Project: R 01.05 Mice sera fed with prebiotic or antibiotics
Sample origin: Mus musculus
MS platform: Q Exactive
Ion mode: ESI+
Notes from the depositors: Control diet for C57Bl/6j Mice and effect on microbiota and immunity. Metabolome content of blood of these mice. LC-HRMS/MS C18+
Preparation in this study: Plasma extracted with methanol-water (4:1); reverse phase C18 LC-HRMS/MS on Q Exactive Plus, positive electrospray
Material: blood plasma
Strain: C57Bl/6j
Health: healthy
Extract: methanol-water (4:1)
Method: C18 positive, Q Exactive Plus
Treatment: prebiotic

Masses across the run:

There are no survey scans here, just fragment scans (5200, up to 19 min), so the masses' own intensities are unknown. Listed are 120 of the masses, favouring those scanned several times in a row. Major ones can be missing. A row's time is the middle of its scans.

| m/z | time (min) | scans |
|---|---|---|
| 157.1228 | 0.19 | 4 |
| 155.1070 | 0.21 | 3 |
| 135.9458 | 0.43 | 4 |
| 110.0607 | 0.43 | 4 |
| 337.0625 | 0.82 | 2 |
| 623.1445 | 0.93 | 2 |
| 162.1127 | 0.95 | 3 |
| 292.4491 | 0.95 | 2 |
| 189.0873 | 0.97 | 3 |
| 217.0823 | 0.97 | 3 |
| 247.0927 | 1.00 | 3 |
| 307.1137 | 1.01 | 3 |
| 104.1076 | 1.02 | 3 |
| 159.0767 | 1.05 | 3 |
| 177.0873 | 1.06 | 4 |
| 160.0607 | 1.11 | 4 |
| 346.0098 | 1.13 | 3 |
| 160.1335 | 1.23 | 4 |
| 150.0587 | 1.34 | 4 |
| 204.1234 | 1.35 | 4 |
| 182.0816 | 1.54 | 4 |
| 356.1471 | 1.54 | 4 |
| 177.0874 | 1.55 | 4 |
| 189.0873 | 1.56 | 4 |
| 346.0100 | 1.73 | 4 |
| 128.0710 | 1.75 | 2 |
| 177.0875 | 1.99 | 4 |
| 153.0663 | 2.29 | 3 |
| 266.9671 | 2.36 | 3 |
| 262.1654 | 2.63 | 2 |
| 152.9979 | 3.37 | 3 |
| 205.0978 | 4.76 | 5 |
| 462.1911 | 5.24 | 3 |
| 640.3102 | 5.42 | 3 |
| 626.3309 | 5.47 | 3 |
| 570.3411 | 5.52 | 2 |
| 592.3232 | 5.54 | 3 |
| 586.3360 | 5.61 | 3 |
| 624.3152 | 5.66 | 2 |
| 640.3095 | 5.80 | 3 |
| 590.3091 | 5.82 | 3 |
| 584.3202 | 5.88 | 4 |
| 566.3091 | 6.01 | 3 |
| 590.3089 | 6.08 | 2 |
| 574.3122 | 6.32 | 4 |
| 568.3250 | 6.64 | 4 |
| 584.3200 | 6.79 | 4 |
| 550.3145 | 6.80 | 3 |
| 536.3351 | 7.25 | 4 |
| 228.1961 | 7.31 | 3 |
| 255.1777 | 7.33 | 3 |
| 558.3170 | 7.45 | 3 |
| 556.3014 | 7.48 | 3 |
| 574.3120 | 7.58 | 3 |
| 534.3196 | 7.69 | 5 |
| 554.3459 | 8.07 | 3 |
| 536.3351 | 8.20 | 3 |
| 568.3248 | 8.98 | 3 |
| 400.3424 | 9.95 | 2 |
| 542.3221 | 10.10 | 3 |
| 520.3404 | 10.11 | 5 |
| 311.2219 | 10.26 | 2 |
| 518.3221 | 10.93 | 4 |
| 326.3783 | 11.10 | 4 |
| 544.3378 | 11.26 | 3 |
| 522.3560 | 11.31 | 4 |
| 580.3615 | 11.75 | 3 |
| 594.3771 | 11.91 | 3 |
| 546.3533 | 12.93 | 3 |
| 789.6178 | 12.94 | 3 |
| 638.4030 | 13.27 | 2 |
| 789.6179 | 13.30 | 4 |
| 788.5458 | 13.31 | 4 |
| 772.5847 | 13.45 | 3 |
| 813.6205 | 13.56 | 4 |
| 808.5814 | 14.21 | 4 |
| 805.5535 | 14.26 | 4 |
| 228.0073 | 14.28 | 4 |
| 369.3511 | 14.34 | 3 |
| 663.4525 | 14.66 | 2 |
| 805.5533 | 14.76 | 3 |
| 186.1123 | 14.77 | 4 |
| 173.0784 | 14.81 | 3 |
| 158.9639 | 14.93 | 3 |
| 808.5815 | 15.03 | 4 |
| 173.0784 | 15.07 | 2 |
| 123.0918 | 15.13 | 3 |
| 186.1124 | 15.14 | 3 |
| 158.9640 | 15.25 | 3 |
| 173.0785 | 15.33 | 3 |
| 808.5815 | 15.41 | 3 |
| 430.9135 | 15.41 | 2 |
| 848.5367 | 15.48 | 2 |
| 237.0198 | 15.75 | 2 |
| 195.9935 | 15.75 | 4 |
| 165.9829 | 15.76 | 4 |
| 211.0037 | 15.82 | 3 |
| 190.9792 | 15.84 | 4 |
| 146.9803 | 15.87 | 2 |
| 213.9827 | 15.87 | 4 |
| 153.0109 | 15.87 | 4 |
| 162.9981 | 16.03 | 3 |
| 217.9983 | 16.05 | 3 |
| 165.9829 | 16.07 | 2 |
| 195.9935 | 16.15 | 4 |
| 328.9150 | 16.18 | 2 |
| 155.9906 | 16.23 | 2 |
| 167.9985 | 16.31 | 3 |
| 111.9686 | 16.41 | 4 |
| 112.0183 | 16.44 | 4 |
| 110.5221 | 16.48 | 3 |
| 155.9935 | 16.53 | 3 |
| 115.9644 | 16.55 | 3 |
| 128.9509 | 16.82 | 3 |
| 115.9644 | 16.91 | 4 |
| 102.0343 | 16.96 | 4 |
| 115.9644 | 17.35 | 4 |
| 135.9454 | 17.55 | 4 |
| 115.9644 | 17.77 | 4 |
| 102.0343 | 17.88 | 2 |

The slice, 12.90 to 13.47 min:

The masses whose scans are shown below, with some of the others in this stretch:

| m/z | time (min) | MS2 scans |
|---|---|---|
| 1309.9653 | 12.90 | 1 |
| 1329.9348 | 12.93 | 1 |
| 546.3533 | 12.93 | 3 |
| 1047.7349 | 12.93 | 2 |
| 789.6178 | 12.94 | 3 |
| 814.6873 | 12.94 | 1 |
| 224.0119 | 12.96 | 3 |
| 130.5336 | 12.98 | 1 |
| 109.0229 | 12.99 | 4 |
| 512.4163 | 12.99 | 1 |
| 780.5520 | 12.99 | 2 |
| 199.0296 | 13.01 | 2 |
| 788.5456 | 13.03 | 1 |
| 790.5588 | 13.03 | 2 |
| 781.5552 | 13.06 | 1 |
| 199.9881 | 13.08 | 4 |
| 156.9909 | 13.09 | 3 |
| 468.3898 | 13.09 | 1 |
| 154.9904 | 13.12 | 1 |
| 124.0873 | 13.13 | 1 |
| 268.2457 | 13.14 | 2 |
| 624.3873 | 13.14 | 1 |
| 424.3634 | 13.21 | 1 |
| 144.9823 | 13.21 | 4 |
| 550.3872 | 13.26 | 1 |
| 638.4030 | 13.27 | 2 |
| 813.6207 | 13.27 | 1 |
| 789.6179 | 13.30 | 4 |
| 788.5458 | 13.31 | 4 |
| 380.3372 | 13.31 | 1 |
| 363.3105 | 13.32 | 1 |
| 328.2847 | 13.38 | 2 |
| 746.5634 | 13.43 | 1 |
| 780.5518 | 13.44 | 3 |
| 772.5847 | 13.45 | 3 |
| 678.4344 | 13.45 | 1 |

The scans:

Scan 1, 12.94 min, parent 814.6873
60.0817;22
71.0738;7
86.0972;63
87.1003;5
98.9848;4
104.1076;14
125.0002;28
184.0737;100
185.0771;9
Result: Lipid SM 42:2;O2 (C47H93N2O6P, [M+H]+); chains and positions are not fixed. What was isolated is the M+1 isotope of that ion.

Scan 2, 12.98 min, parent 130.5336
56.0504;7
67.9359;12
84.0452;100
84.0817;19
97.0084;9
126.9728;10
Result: Unknown.

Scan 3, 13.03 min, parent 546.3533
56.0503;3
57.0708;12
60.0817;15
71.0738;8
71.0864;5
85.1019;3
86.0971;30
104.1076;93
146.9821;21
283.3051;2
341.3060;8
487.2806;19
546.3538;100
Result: C26H54NNaO7P+; most likely C26H54NO7P as [M+Na]+. No structure assigned. Class: Glycerophospholipids.
Peaks:
- 57.0708 C4H9+
- 60.0817 C3H10N+
- 71.0864 C5H11+
- 86.0971 C5H12N+
- 104.1076 C5H14NO+
- 146.9821 C2H5NaO4P+
- 341.3060 C21H41O3+
- 487.2806 C23H45NaO7P+
- 546.3538 C26H54NNaO7P+ (precursor)

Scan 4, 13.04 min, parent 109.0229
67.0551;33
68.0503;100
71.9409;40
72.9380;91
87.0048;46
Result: Likely inorganic or metal-containing ion. This scan alone may not settle the call.

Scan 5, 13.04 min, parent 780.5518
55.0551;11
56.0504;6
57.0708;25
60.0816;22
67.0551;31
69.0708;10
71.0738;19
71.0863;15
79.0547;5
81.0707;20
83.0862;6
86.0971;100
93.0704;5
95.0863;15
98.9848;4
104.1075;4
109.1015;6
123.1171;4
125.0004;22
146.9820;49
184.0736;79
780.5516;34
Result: Probably PC 34:2, C42H80NO8P, as [M+Na]+. This ion alone may not settle the call.
Peaks:
- 55.0551 C4H7+
- 56.0504 C3H6N+
- 57.0708 C4H9+
- 60.0816 C3H10N+
- 67.0551 C5H7+
- 69.0708 C5H9+
- 71.0863 C5H11+
- 79.0547 C6H7+
- 81.0707 C6H9+
- 83.0862 C6H11+
- 86.0971 C5H12N+
- 93.0704 C7H9+
- 95.0863 C7H11+
- 104.1075 C5H14NO+
- 109.1015 C8H13+
- 146.9820 C2H5NaO4P+
- 780.5516 C42H80NNaO8P+ (precursor)

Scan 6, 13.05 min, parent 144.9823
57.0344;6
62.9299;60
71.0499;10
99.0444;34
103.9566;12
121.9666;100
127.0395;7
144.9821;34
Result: Likely inorganic or metal-containing ion. This scan alone may not settle the call.

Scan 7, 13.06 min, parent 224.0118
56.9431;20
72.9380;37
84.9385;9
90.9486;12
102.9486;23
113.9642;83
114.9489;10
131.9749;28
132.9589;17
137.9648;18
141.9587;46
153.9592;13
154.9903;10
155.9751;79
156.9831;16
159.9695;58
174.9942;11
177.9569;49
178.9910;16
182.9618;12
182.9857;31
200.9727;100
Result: Likely inorganic or metal-containing ion.

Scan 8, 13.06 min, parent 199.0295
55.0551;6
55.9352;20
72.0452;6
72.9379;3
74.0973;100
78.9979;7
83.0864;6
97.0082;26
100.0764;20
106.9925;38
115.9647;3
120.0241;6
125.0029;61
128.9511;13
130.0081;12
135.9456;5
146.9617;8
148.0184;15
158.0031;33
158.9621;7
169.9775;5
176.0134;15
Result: Likely inorganic or metal-containing ion. This scan alone may not settle the call.

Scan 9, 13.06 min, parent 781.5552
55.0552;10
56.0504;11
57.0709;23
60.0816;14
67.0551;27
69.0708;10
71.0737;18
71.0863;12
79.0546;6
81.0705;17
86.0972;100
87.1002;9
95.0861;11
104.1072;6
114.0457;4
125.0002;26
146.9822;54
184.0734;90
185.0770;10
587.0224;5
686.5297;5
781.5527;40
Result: Best ion formula, uncertain: C42H80NNaO8P+. Class: Glycerophospholipids. What was isolated is the M+1 isotope of that ion.

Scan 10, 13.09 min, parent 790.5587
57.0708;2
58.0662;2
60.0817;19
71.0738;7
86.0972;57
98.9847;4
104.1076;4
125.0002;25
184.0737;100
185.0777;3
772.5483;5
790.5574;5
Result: A weak lead: PC 34:2;O2, C42H80NO10P, [M+H]+.
Peaks:
- 60.0817 C3H10N+
- 86.0972 C5H12N+
- 104.1076 C5H14NO+
- 125.0002 C2H6O4P+
- 184.0737 C5H15NO4P+
- 790.5574 C42H81NO10P+ (precursor)

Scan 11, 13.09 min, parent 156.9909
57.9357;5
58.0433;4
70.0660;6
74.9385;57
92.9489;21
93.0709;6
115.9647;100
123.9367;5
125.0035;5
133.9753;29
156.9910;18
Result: Likely inorganic or metal-containing ion.

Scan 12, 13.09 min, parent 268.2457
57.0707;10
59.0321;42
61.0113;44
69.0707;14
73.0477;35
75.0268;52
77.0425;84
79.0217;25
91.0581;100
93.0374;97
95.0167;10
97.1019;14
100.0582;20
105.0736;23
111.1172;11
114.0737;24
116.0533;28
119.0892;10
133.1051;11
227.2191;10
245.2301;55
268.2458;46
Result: Low-mass fragments fit 57.0707 C4H9+.

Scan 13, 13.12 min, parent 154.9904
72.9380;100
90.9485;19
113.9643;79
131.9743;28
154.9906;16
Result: Likely inorganic or metal-containing ion.

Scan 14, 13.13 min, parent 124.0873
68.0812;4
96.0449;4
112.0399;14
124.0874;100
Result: Best ion formula, uncertain: C6H10N3+.

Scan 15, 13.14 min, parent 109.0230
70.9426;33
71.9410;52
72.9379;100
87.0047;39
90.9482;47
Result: Likely inorganic or metal-containing ion.

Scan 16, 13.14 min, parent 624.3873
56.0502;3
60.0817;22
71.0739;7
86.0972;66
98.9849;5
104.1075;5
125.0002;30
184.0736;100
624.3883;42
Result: A weak lead: PC 22:1;O2, C30H58NO10P, [M+H]+.
Peaks:
- 60.0817 C3H10N+
- 86.0972 C5H12N+
- 98.9849 H4O4P+
- 104.1075 C5H14NO+
- 125.0002 C2H6O4P+
- 184.0736 C5H15NO4P+
- 624.3883 C30H59NO10P+ (precursor)

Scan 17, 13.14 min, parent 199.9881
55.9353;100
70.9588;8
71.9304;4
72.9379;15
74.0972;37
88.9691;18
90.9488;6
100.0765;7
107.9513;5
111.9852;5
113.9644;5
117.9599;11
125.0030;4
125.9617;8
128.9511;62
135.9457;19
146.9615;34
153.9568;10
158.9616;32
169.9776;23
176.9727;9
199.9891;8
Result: Likely inorganic or metal-containing ion.

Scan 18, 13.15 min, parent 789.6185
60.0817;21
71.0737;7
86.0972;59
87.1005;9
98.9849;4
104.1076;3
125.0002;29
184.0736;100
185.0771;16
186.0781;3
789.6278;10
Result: A weak lead: PC 36:1, C44H86NO8P, [M+H]+. What was isolated is the M+1 isotope of that ion.

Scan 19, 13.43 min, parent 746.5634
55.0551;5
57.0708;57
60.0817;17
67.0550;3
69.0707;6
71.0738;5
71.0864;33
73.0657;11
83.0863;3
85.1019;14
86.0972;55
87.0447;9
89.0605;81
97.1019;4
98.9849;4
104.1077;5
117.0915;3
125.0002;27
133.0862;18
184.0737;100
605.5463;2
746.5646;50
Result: Low-mass fragments fit 104.1077 C5H14NO+, 89.0605 C4H9O2+, 87.0447 C4H7O2+, 86.0972 C5H12N+, 85.1019 C6H13+, 73.0657 C4H9O+, 71.0864 C5H11+, 69.0707 C5H9+, 60.0817 C3H10N+, 57.0708 C4H9+. Often a marker: 89.0605 (polyethylene glycol unit); isomers are possible.

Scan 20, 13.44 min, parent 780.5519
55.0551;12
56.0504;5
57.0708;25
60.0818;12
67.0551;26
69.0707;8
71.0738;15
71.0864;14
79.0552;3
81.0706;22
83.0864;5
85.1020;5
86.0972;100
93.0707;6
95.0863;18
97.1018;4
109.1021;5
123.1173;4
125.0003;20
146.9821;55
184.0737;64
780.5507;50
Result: Low-mass fragments fit 109.1021 C8H13+, 95.0863 C7H11+, 93.0707 C7H9+, 86.0972 C5H12N+, 83.0864 C6H11+, 81.0706 C6H9+, 71.0864 C5H11+, 69.0707 C5H9+, 67.0551 C5H7+, 60.0818 C3H10N+, 57.0708 C4H9+, 56.0504 C3H6N+, 55.0551 C4H7+.

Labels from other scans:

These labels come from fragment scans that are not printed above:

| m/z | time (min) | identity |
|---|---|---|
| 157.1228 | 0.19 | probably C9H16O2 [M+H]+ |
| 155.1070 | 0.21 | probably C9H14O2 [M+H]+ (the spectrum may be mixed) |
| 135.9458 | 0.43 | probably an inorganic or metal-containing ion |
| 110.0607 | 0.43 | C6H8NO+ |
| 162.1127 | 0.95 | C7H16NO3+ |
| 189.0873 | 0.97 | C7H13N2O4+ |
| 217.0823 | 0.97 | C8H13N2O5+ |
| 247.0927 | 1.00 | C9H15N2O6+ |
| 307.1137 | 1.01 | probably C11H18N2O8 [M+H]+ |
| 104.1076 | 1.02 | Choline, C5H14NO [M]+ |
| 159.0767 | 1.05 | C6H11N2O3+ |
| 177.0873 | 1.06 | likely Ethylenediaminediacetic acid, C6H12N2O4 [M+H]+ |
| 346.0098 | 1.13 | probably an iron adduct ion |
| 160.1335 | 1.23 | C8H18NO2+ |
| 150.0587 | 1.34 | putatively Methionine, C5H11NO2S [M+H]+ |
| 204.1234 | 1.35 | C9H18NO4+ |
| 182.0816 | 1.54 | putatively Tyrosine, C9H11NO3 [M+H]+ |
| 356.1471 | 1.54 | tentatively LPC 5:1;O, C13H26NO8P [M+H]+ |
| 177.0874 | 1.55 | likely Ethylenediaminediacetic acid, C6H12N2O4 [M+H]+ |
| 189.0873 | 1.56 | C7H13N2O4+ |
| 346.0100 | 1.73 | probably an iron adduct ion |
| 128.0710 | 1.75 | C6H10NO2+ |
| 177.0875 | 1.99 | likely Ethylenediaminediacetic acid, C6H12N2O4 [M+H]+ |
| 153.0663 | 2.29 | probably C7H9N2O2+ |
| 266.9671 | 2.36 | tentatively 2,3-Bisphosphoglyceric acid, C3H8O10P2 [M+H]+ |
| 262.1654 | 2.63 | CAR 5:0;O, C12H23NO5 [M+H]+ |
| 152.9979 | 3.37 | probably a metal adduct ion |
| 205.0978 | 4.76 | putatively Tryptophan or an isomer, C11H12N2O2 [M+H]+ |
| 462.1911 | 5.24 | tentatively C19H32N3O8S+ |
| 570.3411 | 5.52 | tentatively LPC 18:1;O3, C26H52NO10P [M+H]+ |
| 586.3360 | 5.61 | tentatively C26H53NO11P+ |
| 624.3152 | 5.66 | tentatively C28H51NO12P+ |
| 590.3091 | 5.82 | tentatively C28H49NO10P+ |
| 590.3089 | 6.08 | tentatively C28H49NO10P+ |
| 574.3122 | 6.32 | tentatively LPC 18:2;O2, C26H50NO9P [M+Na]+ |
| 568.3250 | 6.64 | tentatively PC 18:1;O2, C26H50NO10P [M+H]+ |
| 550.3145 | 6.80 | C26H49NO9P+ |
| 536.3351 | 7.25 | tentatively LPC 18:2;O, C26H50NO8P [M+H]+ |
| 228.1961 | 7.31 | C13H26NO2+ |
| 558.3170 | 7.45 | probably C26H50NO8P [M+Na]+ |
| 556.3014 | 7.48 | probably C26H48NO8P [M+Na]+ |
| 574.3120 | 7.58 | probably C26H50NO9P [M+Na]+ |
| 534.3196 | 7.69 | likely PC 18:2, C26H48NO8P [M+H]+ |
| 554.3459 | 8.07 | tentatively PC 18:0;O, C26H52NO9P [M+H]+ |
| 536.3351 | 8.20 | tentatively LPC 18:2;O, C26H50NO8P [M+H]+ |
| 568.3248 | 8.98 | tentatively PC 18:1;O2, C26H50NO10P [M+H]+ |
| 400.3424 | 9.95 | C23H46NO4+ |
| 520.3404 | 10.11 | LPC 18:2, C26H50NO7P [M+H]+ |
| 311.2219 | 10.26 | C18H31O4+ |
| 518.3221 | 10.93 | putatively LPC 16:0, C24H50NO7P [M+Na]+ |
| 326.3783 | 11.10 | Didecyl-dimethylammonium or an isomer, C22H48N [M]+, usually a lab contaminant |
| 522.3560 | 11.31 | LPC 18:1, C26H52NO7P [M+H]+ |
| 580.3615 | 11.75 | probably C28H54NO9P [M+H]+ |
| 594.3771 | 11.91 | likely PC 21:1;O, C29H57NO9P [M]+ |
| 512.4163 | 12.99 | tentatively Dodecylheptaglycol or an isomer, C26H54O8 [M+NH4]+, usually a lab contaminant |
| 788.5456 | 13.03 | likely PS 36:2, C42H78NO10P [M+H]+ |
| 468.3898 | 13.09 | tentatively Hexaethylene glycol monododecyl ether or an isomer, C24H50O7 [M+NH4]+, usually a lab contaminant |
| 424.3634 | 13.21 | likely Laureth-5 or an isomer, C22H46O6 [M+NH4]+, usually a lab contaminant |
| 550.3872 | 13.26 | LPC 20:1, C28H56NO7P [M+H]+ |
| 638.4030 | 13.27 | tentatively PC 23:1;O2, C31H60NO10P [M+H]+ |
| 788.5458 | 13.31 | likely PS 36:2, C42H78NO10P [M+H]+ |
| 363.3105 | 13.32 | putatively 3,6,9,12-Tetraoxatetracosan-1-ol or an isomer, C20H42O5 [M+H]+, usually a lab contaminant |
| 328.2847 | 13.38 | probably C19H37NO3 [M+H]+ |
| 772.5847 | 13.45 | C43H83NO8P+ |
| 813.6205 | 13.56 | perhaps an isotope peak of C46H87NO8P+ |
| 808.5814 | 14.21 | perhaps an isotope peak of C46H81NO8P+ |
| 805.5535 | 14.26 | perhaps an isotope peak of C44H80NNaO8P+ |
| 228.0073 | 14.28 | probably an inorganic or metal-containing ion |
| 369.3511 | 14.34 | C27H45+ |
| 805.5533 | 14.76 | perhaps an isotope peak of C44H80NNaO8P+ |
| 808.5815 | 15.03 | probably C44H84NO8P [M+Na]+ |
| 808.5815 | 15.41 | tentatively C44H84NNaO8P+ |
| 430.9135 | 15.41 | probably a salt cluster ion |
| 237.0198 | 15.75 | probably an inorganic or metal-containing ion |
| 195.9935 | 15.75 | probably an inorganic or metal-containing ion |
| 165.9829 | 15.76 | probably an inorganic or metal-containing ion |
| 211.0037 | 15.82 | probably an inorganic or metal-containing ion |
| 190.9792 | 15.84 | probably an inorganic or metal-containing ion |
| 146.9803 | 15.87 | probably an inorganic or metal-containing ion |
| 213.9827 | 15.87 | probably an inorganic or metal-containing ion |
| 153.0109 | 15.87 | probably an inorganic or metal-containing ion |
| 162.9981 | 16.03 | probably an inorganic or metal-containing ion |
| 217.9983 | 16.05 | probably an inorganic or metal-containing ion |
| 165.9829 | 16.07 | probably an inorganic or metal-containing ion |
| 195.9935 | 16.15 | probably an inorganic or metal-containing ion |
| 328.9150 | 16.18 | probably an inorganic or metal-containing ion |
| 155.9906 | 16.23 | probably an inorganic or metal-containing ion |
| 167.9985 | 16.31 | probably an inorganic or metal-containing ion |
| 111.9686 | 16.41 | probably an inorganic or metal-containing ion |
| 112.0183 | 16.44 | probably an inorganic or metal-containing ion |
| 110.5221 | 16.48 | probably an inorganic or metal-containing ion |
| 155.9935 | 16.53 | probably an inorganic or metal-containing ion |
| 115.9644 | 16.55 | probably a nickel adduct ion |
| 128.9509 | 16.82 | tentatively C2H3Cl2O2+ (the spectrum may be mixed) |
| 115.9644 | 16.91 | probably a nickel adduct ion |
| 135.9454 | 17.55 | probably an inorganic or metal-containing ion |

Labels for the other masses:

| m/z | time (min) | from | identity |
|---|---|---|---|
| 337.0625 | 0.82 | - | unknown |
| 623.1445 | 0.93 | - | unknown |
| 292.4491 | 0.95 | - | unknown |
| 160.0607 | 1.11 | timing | probably [M+H-NH3]+ of the molecule that gives 177.0873 (likely Ethylenediaminediacetic acid) |
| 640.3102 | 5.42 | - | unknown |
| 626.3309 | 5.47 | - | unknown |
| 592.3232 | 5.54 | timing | probably [M+Na]+ of the molecule that gives 570.3411 (tentatively LPC 18:1;O3) |
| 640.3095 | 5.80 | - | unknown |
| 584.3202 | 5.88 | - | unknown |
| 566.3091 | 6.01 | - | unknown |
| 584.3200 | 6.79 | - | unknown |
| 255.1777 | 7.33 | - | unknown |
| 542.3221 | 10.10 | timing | probably [M+Na]+ of the molecule that gives 520.3404 (LPC 18:2) |
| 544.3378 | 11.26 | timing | probably [M+Na]+ of the molecule that gives 522.3560 (LPC 18:1) |
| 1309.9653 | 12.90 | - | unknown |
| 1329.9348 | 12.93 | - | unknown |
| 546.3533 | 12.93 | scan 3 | probably C26H54NO7P [M+Na]+ |
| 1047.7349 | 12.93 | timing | probably [2M+H]+ of the molecule that gives 546.3533 (C26H54NO7P) |
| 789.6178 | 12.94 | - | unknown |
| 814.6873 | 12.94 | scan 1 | perhaps an isotope peak of C47H94N2O6P+ |
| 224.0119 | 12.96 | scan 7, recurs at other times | probably an inorganic or metal-containing ion (perhaps background, or a peak's tail) |
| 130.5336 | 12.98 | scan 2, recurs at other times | unknown (perhaps background, or a peak's tail) |
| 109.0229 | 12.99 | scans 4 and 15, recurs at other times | probably an inorganic or metal-containing ion (perhaps background, or a peak's tail) |
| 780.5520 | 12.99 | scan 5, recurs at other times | likely PC 34:2, C42H80NO8P [M+Na]+ (perhaps background, or a peak's tail) |
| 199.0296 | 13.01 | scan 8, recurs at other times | probably an inorganic or metal-containing ion (perhaps background, or a peak's tail) |
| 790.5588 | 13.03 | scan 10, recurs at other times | tentatively PC 34:2;O2, C42H80NO10P [M+H]+ (perhaps background, or a peak's tail) |
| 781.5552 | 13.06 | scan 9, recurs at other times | perhaps an isotope peak of C42H80NNaO8P+ (perhaps background, or a peak's tail) |
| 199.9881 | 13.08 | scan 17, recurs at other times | probably an inorganic or metal-containing ion (perhaps background, or a peak's tail) |
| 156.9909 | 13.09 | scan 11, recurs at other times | probably an inorganic or metal-containing ion (perhaps background, or a peak's tail) |
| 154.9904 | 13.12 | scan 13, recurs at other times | probably an inorganic or metal-containing ion (perhaps background, or a peak's tail) |
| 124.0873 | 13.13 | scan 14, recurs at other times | tentatively C6H10N3+ (perhaps background, or a peak's tail) |
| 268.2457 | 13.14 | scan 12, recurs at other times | unknown (perhaps background, or a peak's tail) |
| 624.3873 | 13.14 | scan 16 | tentatively PC 22:1;O2, C30H58NO10P [M+H]+ |
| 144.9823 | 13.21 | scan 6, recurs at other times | probably an inorganic or metal-containing ion (perhaps background, or a peak's tail) |
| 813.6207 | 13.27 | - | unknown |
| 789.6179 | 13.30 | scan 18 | perhaps an isotope peak of C44H87NO8P+ |
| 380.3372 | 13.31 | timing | probably [M+NH4]+ of the molecule that gives 363.3105 (putatively 3,6,9,12-Tetraoxatetracosan-1-ol or an isomer), usually a lab contaminant |
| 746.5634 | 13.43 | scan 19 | unknown |
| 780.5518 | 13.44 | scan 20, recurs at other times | unknown (perhaps background, or a peak's tail) |
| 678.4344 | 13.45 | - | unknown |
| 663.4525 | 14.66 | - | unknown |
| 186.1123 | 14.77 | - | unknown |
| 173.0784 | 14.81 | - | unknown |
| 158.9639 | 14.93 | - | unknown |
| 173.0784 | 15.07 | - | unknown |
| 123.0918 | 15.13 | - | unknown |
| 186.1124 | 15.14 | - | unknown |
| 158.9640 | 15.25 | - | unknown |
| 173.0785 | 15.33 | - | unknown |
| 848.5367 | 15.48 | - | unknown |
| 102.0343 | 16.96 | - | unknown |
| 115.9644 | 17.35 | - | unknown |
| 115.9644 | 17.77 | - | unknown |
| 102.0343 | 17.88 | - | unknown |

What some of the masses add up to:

- At 1.06 min, 2 masses probably come from one molecule, likely Ethylenediaminediacetic acid (C6H12N2O4): 177.0873 [M+H]+ and 160.0607 [M+H-NH3]+.
- At 5.52 min, 2 masses probably come from one molecule, tentatively LPC 18:1;O3 (C26H52NO10P): 570.3411 [M+H]+ and 592.3232 [M+Na]+.
- At 10.11 min, 2 masses probably come from one molecule, LPC 18:2 (C26H50NO7P): 520.3404 [M+H]+ and 542.3221 [M+Na]+.
- At 11.31 min, 2 masses probably come from one molecule, LPC 18:1 (C26H52NO7P): 522.3560 [M+H]+ and 544.3378 [M+Na]+.
- At 12.93 min, 2 masses probably come from one molecule, C26H54NO7P: 546.3533 [M+Na]+ and 1047.7349 [2M+H]+.
- At 13.32 min, 2 masses probably come from one molecule, putatively 3,6,9,12-Tetraoxatetracosan-1-ol or an isomer (C20H42O5), usually a lab contaminant: 363.3105 [M+H]+ and 380.3372 [M+NH4]+.